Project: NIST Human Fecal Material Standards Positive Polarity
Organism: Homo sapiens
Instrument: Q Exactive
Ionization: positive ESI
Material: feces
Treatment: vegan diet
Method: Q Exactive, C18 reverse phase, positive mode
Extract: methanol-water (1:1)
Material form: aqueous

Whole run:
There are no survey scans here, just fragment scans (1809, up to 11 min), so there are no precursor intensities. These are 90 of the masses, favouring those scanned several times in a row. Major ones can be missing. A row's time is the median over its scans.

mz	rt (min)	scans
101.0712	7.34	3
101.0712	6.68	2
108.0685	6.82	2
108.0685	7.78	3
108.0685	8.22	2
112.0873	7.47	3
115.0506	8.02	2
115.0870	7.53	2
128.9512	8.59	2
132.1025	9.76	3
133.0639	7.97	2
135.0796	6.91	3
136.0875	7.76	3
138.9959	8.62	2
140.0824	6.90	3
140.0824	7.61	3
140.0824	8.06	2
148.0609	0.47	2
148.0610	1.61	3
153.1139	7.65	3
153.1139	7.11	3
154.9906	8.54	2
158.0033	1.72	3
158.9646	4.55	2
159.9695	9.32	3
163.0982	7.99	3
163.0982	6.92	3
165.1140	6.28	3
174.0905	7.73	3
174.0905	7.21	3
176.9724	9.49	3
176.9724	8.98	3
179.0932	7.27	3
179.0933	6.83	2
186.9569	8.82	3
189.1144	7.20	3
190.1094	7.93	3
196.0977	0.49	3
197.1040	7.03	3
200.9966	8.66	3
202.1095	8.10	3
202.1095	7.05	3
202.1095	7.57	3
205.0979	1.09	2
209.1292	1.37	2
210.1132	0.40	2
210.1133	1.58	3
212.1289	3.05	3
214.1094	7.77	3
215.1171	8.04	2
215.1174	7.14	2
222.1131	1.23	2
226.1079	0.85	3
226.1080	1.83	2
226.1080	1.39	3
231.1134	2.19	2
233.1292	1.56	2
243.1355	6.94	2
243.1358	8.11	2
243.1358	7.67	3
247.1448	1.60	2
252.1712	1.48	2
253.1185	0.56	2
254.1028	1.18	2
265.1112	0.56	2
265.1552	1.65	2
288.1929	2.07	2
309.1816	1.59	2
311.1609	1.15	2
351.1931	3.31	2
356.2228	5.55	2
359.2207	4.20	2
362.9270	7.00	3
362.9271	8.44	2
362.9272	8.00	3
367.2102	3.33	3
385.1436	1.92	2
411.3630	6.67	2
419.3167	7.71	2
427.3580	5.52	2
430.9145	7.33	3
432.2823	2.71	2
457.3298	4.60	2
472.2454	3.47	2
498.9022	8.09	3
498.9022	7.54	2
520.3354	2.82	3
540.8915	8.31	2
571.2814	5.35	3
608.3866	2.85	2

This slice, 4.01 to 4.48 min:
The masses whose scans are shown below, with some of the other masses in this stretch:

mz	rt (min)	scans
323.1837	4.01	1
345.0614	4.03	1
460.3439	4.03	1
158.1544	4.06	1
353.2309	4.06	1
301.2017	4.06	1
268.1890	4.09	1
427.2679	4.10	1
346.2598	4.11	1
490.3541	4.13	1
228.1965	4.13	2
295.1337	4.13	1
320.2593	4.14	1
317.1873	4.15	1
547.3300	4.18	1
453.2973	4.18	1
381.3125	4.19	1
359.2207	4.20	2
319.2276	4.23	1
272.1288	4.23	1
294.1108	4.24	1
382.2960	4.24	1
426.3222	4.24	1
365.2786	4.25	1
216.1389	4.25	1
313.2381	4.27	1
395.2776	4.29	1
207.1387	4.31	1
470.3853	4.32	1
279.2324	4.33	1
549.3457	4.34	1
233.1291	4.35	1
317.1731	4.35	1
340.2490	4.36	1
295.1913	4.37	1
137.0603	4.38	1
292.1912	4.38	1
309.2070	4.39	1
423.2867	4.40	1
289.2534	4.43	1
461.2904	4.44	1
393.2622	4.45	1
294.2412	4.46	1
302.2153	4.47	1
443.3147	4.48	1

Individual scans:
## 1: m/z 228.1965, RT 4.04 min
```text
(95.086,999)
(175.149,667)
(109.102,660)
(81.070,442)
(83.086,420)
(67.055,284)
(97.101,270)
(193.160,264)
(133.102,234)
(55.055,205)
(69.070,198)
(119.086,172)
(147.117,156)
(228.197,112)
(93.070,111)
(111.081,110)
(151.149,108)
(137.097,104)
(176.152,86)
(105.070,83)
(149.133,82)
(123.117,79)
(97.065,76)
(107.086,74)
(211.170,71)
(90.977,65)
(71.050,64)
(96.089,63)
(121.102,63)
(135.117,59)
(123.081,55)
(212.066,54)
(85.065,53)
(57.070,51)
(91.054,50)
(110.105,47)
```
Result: Composition C13H26NO2+; not identified further. Estimated probability 1.00.
Peaks: 228.197 C13H26NO2+ precursor | 211.170 C13H23O2+ | 193.160 C13H21O+ | 175.149 C13H19+ | 151.149 C11H19+ | 149.133 C11H17+ | 147.117 C11H15+ | 135.117 C10H15+ | 133.102 C10H13+ | 123.117 C9H15+ | 123.081 C8H11O+ | 121.102 C9H13+ | 119.086 C9H11+ | 111.081 C7H11O+ | 109.102 C8H13+ | 107.086 C8H11+ | 105.070 C8H9+ | 97.101 C7H13+ | 97.065 C6H9O+ | 95.086 C7H11+ | 93.070 C7H9+ | 91.054 C7H7+ | 85.065 C5H9O+ | 83.086 C6H11+ | 81.070 C6H9+ | 71.050 C4H7O+ | 69.070 C5H9+ | 67.055 C5H7+ | 57.070 C4H9+ | 55.055 C4H7+

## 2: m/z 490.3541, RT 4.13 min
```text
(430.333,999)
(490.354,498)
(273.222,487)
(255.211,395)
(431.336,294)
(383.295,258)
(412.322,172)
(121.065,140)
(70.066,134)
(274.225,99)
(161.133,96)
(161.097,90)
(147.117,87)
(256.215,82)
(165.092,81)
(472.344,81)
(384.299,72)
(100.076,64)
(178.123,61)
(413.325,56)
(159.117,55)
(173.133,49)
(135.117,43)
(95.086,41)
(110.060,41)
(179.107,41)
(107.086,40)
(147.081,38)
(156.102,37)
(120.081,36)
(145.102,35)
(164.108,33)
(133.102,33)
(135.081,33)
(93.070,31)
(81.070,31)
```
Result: Composition C29H48NO5+; not identified further. Estimated probability 1.00.
Peaks: 490.354 C29H48NO5+ precursor | 472.344 C29H46NO4+ | 430.333 C27H44NO3+ | 412.322 C27H42NO2+ | 383.295 C26H39O2+ | 273.222 C19H29O+ | 255.211 C19H27+ | 179.107 C11H15O2+ | 178.123 C11H16NO+ | 173.133 C13H17+ | 165.092 C10H13O2+ | 161.133 C12H17+ | 161.097 C11H13O+ | 159.117 C12H15+ | 147.117 C11H15+ | 135.117 C10H15+ | 121.065 C8H9O+ | 110.060 C6H8NO+ | 107.086 C8H11+ | 100.076 C5H10NO+ | 95.086 C7H11+ | 70.066 C4H8N+

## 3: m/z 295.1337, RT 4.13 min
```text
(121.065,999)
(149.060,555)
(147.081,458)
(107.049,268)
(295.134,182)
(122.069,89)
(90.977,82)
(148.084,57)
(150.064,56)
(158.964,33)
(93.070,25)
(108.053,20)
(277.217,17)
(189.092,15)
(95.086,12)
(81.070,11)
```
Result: Composition C19H19O3+; not identified further. Estimated probability 0.94.
Peaks: 295.134 C19H19O3+ precursor | 149.060 C9H9O2+ | 147.081 C10H11O+ | 121.065 C8H9O+ | 107.049 C7H7O+

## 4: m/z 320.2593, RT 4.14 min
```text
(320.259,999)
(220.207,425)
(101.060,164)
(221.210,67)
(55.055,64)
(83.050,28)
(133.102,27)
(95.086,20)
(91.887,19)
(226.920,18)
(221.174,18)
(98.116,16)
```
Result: Composition C20H34NO2+; not identified further. Estimated probability 1.00.
Peaks: 320.259 C20H34NO2+ precursor | 220.207 C15H26N+ | 133.102 C10H13+ | 101.060 C5H9O2+ | 95.086 C7H11+ | 83.050 C5H7O+ | 55.055 C4H7+

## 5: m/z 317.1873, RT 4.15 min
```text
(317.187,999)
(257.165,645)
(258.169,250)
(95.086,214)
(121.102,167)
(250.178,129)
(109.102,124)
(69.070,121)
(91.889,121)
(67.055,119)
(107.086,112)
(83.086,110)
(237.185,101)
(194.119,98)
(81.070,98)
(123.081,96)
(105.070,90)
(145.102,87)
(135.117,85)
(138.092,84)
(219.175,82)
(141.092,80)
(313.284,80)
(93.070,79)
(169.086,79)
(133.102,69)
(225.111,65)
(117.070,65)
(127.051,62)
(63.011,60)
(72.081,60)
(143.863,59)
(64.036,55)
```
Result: Ion C18H25N2O3+, likely [M+H]+ of C18H24N2O3; structure open. A better scan would help confirm this. Estimated probability 0.86.
Peaks: 317.187 C18H25N2O3+ precursor | 257.165 C16H21N2O+ | 219.175 C15H23O+ | 194.119 C11H16NO2+ | 169.086 C9H13O3+ | 145.102 C11H13+ | 141.092 C8H13O2+ | 138.092 C8H12NO+ | 135.117 C10H15+ | 133.102 C10H13+ | 127.051 C5H7N2O2+ | 123.081 C8H11O+ | 121.102 C9H13+ | 117.070 C9H9+ | 109.102 C8H13+ | 107.086 C8H11+ | 105.070 C8H9+ | 95.086 C7H11+ | 93.070 C7H9+ | 83.086 C6H11+ | 81.070 C6H9+ | 72.081 C4H10N+ | 69.070 C5H9+ | 67.055 C5H7+

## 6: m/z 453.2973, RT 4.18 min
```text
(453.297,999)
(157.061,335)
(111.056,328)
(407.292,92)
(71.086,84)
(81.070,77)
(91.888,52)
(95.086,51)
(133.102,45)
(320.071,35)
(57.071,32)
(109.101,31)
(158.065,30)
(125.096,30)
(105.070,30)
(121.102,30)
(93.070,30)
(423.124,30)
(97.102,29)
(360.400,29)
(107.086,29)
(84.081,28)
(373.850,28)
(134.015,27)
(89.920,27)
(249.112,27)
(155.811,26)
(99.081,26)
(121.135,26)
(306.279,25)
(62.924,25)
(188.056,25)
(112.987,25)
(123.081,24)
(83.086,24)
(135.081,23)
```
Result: Composition C24H41N2O6+; not identified further. Estimated probability 0.92.
Peaks: 453.297 C24H41N2O6+ precursor | 407.292 C23H39N2O4+ | 306.279 C20H36NO+ | 188.056 C7H10NO5+ | 157.061 C6H9N2O3+ | 135.081 C9H11O+ | 133.102 C10H13+ | 125.096 C8H13O+ | 123.081 C8H11O+ | 121.102 C9H13+ | 112.987 C4HO4+ | 111.056 C5H7N2O+ | 109.101 C8H13+ | 107.086 C8H11+ | 105.070 C8H9+ | 99.081 C6H11O+ | 97.102 C7H13+ | 95.086 C7H11+ | 93.070 C7H9+ | 84.081 C5H10N+ | 83.086 C6H11+ | 81.070 C6H9+ | 71.086 C5H11+ | 57.071 C4H9+

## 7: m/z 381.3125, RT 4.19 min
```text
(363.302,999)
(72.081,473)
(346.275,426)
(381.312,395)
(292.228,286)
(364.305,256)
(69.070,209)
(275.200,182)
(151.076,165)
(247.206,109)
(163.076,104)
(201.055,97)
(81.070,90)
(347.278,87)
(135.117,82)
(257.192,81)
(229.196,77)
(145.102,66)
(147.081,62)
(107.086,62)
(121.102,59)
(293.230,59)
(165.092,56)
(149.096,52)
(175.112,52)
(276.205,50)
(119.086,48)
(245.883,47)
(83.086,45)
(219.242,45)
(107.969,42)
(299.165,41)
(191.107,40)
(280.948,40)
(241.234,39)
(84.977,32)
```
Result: Ion C22H41N2O3+, likely [M+H]+ of C22H40N2O3; structure open. Estimated probability 0.93.
Peaks: 381.312 C22H41N2O3+ precursor | 363.302 C22H39N2O2+ | 346.275 C22H36NO2+ | 292.228 C18H30NO2+ | 247.206 C17H27O+ | 191.107 C12H15O2+ | 175.112 C12H15O+ | 165.092 C10H13O2+ | 163.076 C10H11O2+ | 151.076 C9H11O2+ | 149.096 C10H13O+ | 147.081 C10H11O+ | 145.102 C11H13+ | 135.117 C10H15+ | 121.102 C9H13+ | 119.086 C9H11+ | 107.086 C8H11+ | 83.086 C6H11+ | 81.070 C6H9+ | 72.081 C4H10N+ | 69.070 C5H9+

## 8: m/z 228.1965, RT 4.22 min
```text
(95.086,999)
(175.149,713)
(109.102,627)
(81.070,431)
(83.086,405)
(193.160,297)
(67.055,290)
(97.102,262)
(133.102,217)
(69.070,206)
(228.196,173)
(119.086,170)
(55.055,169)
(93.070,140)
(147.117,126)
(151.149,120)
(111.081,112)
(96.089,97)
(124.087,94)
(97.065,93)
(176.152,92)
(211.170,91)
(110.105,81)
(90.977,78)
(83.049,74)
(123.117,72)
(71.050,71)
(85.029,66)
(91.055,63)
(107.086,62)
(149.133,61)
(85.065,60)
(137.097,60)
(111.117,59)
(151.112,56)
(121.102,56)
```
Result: Composition C13H26NO2+; not identified further. Estimated probability 1.00.
Peaks: 228.196 C13H26NO2+ precursor | 211.170 C13H23O2+ | 193.160 C13H21O+ | 175.149 C13H19+ | 151.149 C11H19+ | 151.112 C10H15O+ | 149.133 C11H17+ | 147.117 C11H15+ | 133.102 C10H13+ | 123.117 C9H15+ | 121.102 C9H13+ | 119.086 C9H11+ | 111.117 C8H15+ | 111.081 C7H11O+ | 109.102 C8H13+ | 107.086 C8H11+ | 97.102 C7H13+ | 97.065 C6H9O+ | 95.086 C7H11+ | 93.070 C7H9+ | 91.055 C7H7+ | 85.065 C5H9O+ | 85.029 C4H5O2+ | 83.086 C6H11+ | 83.049 C5H7O+ | 81.070 C6H9+ | 71.050 C4H7O+ | 69.070 C5H9+ | 67.055 C5H7+ | 55.055 C4H7+

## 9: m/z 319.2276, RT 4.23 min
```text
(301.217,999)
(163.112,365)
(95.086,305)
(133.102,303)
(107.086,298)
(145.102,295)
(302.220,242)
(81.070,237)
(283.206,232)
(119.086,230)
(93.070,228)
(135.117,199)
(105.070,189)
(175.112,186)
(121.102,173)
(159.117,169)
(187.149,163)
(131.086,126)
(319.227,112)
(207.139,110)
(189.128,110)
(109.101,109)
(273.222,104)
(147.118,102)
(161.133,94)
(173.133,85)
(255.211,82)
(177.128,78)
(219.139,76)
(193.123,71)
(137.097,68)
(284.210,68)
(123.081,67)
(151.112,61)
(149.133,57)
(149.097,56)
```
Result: Composition C20H31O3+; not identified further. Estimated probability 1.00.
Peaks: 319.227 C20H31O3+ precursor | 301.217 C20H29O2+ | 283.206 C20H27O+ | 273.222 C19H29O+ | 255.211 C19H27+ | 219.139 C14H19O2+ | 207.139 C13H19O2+ | 193.123 C12H17O2+ | 189.128 C13H17O+ | 187.149 C14H19+ | 177.128 C12H17O+ | 175.112 C12H15O+ | 173.133 C13H17+ | 163.112 C11H15O+ | 161.133 C12H17+ | 159.117 C12H15+ | 151.112 C10H15O+ | 149.133 C11H17+ | 149.097 C10H13O+ | 147.118 C11H15+ | 145.102 C11H13+ | 137.097 C9H13O+ | 135.117 C10H15+ | 133.102 C10H13+ | 131.086 C10H11+ | 123.081 C8H11O+ | 121.102 C9H13+ | 119.086 C9H11+ | 109.101 C8H13+ | 107.086 C8H11+ | 105.070 C8H9+ | 95.086 C7H11+ | 93.070 C7H9+ | 81.070 C6H9+

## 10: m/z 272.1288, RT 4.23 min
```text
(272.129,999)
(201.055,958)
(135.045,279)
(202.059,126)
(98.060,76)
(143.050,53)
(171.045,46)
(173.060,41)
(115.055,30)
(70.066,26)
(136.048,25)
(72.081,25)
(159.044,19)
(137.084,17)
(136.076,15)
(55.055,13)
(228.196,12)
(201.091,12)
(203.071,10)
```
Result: Putatively Piperyline (C16H17NO3, [M+H]+): O=C(C=CC=Cc1ccc2c(c1)OCO2)N1CCCC1.
Peaks: 272.129 C16H18NO3+ precursor | 201.055 C12H9O3+ | 173.060 C11H9O2+ | 171.045 C11H7O2+ | 159.044 C10H7O2+ | 143.050 C10H7O+ | 136.076 C8H10NO+ | 135.045 C8H7O2+ | 115.055 C9H7+ | 98.060 C5H8NO+

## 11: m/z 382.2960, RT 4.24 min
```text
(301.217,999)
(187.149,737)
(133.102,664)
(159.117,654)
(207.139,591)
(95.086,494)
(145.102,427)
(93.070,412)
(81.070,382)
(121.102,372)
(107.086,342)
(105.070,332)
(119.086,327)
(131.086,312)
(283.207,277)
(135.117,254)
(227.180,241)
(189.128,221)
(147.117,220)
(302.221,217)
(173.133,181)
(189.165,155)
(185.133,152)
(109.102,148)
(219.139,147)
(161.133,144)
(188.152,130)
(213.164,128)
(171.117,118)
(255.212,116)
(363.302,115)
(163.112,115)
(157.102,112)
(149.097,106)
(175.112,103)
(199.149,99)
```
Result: Tentative composition C22H40NO4+. Estimated probability 0.80.
Peaks: 301.217 C20H29O2+ | 283.207 C20H27O+ | 255.212 C19H27+ | 207.139 C13H19O2+ | 199.149 C15H19+ | 189.165 C14H21+ | 189.128 C13H17O+ | 187.149 C14H19+ | 185.133 C14H17+ | 175.112 C12H15O+ | 173.133 C13H17+ | 171.117 C13H15+ | 163.112 C11H15O+ | 161.133 C12H17+ | 159.117 C12H15+ | 157.102 C12H13+ | 149.097 C10H13O+ | 147.117 C11H15+ | 145.102 C11H13+ | 135.117 C10H15+ | 133.102 C10H13+ | 131.086 C10H11+ | 121.102 C9H13+ | 119.086 C9H11+ | 109.102 C8H13+ | 107.086 C8H11+ | 105.070 C8H9+ | 95.086 C7H11+ | 93.070 C7H9+ | 81.070 C6H9+

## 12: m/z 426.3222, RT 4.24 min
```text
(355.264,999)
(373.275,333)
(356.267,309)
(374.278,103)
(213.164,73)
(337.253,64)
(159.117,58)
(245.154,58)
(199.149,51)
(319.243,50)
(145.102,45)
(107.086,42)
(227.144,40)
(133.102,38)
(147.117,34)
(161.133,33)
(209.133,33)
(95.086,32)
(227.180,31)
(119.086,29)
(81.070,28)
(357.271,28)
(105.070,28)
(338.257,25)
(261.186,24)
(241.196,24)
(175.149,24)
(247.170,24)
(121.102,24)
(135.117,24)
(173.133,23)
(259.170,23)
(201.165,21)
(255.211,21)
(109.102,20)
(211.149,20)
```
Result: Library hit: cholic acid; C24H40O5; [M+NH4]+; CC(CCC(=O)O)C1CCC2C3C(O)CC4CC(O)CCC4(C)C3CC(O)C12C.
Peaks: 373.275 C24H37O3+ | 355.264 C24H35O2+ | 337.253 C24H33O+ | 227.180 C17H23+ | 227.144 C16H19O+ | 213.164 C16H21+ | 209.133 C16H17+ | 199.149 C15H19+ | 173.133 C13H17+ | 161.133 C12H17+ | 159.117 C12H15+ | 147.117 C11H15+ | 145.102 C11H13+ | 135.117 C10H15+ | 133.102 C10H13+ | 121.102 C9H13+ | 119.086 C9H11+ | 107.086 C8H11+ | 105.070 C8H9+ | 95.086 C7H11+ | 81.070 C6H9+

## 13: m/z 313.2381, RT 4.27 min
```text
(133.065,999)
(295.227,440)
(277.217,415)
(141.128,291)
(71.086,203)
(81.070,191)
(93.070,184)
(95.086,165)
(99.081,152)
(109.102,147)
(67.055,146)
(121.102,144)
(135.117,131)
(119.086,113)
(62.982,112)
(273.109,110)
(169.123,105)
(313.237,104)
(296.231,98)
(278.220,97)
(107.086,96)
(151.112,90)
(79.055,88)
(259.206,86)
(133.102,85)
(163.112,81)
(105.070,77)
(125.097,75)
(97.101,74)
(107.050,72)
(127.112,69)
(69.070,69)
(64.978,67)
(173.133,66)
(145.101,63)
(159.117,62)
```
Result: Composition C18H33O4+; not identified further. Estimated probability 1.00.
Peaks: 313.237 C18H33O4+ precursor | 295.227 C18H31O3+ | 277.217 C18H29O2+ | 259.206 C18H27O+ | 169.123 C10H17O2+ | 163.112 C11H15O+ | 159.117 C12H15+ | 151.112 C10H15O+ | 145.101 C11H13+ | 141.128 C9H17O+ | 135.117 C10H15+ | 133.102 C10H13+ | 133.065 C9H9O+ | 127.112 C8H15O+ | 125.097 C8H13O+ | 121.102 C9H13+ | 119.086 C9H11+ | 109.102 C8H13+ | 107.086 C8H11+ | 107.050 C7H7O+ | 105.070 C8H9+ | 99.081 C6H11O+ | 97.101 C7H13+ | 95.086 C7H11+ | 93.070 C7H9+ | 81.070 C6H9+ | 79.055 C6H7+ | 71.086 C5H11+ | 69.070 C5H9+ | 67.055 C5H7+

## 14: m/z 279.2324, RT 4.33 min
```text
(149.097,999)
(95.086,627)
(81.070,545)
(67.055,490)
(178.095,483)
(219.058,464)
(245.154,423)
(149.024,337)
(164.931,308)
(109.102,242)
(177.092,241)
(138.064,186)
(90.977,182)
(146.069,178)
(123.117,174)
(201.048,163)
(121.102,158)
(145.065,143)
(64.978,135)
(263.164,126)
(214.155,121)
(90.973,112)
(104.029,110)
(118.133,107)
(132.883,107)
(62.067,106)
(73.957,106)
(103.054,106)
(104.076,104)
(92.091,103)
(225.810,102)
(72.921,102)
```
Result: Composition C18H31O2+; not identified further.

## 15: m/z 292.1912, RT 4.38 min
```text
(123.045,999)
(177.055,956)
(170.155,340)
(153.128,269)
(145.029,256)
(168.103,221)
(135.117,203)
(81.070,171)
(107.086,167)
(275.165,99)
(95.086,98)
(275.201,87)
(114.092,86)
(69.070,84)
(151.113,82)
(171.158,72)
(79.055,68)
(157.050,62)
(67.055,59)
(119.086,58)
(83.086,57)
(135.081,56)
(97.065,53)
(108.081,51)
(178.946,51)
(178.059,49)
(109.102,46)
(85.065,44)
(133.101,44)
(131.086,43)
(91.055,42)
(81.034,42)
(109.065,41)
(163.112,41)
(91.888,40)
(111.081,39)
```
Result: Composition C17H26NO3+; not identified further. Estimated probability 1.00.
Peaks: 275.165 C17H23O3+ | 177.055 C10H9O3+ | 170.155 C10H20NO+ | 168.103 C9H14NO2+ | 163.112 C11H15O+ | 153.128 C10H17O+ | 151.113 C10H15O+ | 145.029 C9H5O2+ | 135.117 C10H15+ | 135.081 C9H11O+ | 133.101 C10H13+ | 131.086 C10H11+ | 123.045 C7H7O2+ | 119.086 C9H11+ | 114.092 C6H12NO+ | 109.102 C8H13+ | 109.065 C7H9O+ | 108.081 C7H10N+ | 107.086 C8H11+ | 97.065 C6H9O+ | 95.086 C7H11+ | 91.055 C7H7+ | 85.065 C5H9O+ | 83.086 C6H11+ | 81.070 C6H9+ | 81.034 C5H5O+ | 79.055 C6H7+ | 69.070 C5H9+ | 67.055 C5H7+

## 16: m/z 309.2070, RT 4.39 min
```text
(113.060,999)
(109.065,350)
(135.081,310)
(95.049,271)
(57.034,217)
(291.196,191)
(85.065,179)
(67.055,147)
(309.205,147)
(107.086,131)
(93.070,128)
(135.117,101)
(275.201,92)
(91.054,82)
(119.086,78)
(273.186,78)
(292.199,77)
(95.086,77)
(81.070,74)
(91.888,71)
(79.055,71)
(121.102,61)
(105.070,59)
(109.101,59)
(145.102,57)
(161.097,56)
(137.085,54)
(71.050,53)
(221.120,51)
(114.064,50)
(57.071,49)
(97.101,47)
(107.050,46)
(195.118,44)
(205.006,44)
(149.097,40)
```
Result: Composition C18H29O4+; not identified further. Estimated probability 0.97.
Peaks: 309.205 C18H29O4+ precursor | 291.196 C18H27O3+ | 273.186 C18H25O2+ | 195.118 C15H15+ | 161.097 C11H13O+ | 149.097 C10H13O+ | 145.102 C11H13+ | 135.117 C10H15+ | 135.081 C9H11O+ | 121.102 C9H13+ | 119.086 C9H11+ | 113.060 C6H9O2+ | 109.101 C8H13+ | 109.065 C7H9O+ | 107.086 C8H11+ | 107.050 C7H7O+ | 105.070 C8H9+ | 97.101 C7H13+ | 95.086 C7H11+ | 95.049 C6H7O+ | 93.070 C7H9+ | 91.054 C7H7+ | 85.065 C5H9O+ | 81.070 C6H9+ | 79.055 C6H7+ | 71.050 C4H7O+ | 67.055 C5H7+ | 57.071 C4H9+ | 57.034 C3H5O+

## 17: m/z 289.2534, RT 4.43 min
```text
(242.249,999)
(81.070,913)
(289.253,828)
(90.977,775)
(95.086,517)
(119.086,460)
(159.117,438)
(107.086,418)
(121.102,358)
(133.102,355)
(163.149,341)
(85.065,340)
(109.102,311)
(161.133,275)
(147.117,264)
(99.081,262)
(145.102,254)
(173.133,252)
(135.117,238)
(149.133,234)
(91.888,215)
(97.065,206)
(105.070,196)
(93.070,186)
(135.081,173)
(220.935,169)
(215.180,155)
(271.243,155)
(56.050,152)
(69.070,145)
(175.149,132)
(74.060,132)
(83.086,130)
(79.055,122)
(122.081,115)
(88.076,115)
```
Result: Composition C20H33O+; not identified further. Estimated probability 1.00.
Peaks: 289.253 C20H33O+ precursor | 271.243 C20H31+ | 215.180 C16H23+ | 175.149 C13H19+ | 173.133 C13H17+ | 163.149 C12H19+ | 161.133 C12H17+ | 159.117 C12H15+ | 149.133 C11H17+ | 147.117 C11H15+ | 145.102 C11H13+ | 135.117 C10H15+ | 135.081 C9H11O+ | 133.102 C10H13+ | 121.102 C9H13+ | 119.086 C9H11+ | 109.102 C8H13+ | 107.086 C8H11+ | 105.070 C8H9+ | 99.081 C6H11O+ | 97.065 C6H9O+ | 95.086 C7H11+ | 93.070 C7H9+ | 85.065 C5H9O+ | 83.086 C6H11+ | 81.070 C6H9+ | 79.055 C6H7+ | 69.070 C5H9+

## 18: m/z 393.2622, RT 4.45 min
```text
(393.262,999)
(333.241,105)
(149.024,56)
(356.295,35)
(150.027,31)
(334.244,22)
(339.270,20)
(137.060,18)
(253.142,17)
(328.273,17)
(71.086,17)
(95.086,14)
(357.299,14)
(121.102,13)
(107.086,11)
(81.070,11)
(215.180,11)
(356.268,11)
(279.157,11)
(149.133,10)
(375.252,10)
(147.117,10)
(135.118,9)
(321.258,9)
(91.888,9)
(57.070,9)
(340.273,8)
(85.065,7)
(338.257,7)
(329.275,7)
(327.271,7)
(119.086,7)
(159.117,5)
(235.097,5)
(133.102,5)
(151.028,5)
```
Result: Ion C21H38NaO5+, likely [M+Na]+ of C21H38O5; structure open. Estimated probability 0.98.
Peaks: 393.262 C21H38NaO5+ precursor | 375.252 C21H36NaO4+ | 333.241 C19H34NaO3+ | 279.157 C14H24NaO4+ | 253.142 C12H22NaO4+ | 215.180 C16H23+ | 159.117 C12H15+ | 149.133 C11H17+ | 147.117 C11H15+ | 137.060 C8H9O2+ | 135.118 C10H15+ | 133.102 C10H13+ | 121.102 C9H13+ | 119.086 C9H11+ | 107.086 C8H11+ | 95.086 C7H11+ | 85.065 C5H9O+ | 81.070 C6H9+ | 71.086 C5H11+ | 57.070 C4H9+

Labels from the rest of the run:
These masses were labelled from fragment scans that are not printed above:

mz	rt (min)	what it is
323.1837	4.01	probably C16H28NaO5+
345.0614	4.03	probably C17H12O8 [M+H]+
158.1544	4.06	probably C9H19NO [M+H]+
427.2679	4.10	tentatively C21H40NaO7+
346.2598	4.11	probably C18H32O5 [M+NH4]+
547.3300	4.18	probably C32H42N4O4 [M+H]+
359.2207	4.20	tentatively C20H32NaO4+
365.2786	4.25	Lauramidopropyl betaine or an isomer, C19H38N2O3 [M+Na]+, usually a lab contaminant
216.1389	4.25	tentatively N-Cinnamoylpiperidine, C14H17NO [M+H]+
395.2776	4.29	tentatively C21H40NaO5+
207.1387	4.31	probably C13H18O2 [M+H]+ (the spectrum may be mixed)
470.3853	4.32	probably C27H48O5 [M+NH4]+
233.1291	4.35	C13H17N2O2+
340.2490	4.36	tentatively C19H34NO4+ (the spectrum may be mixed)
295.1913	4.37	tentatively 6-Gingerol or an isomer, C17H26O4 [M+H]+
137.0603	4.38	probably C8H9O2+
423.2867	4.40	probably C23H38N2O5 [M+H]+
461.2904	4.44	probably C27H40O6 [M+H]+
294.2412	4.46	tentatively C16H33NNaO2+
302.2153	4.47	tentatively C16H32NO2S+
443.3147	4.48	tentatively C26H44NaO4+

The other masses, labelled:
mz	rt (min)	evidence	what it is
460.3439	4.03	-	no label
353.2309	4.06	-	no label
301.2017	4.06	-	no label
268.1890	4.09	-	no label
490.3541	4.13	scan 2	C29H48NO5+
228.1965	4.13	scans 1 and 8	C13H26NO2+
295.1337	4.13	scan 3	C19H19O3+
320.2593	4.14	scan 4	C20H34NO2+
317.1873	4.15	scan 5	probably C18H24N2O3 [M+H]+
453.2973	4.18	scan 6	C24H41N2O6+
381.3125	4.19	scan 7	probably C22H40N2O3 [M+H]+
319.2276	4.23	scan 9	C20H31O3+
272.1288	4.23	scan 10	putatively Piperyline, C16H17NO3 [M+H]+
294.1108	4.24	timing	probably [M+Na]+ of the molecule that gives 272.1288 (putatively Piperyline)
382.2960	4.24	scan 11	tentatively C22H40NO4+
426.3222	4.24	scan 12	putatively cholic acid, C24H40O5 [M+NH4]+
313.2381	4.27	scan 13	C18H33O4+
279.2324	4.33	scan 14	probably C18H31O2+
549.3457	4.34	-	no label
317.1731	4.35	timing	probably [M+Na]+ of the molecule that gives 295.1913 (tentatively 6-Gingerol or an isomer)
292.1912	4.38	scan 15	C17H26NO3+
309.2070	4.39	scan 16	C18H29O4+
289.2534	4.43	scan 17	C20H33O+
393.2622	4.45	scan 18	probably C21H38O5 [M+Na]+

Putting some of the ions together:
- At 4.23 min, 2 masses probably come from one molecule, putatively Piperyline (C16H17NO3): 272.1288 [M+H]+ and 294.1108 [M+Na]+.
- At 4.37 min, 2 masses probably come from one molecule, tentatively 6-Gingerol or an isomer (C17H26O4): 295.1913 [M+H]+ and 317.1731 [M+Na]+.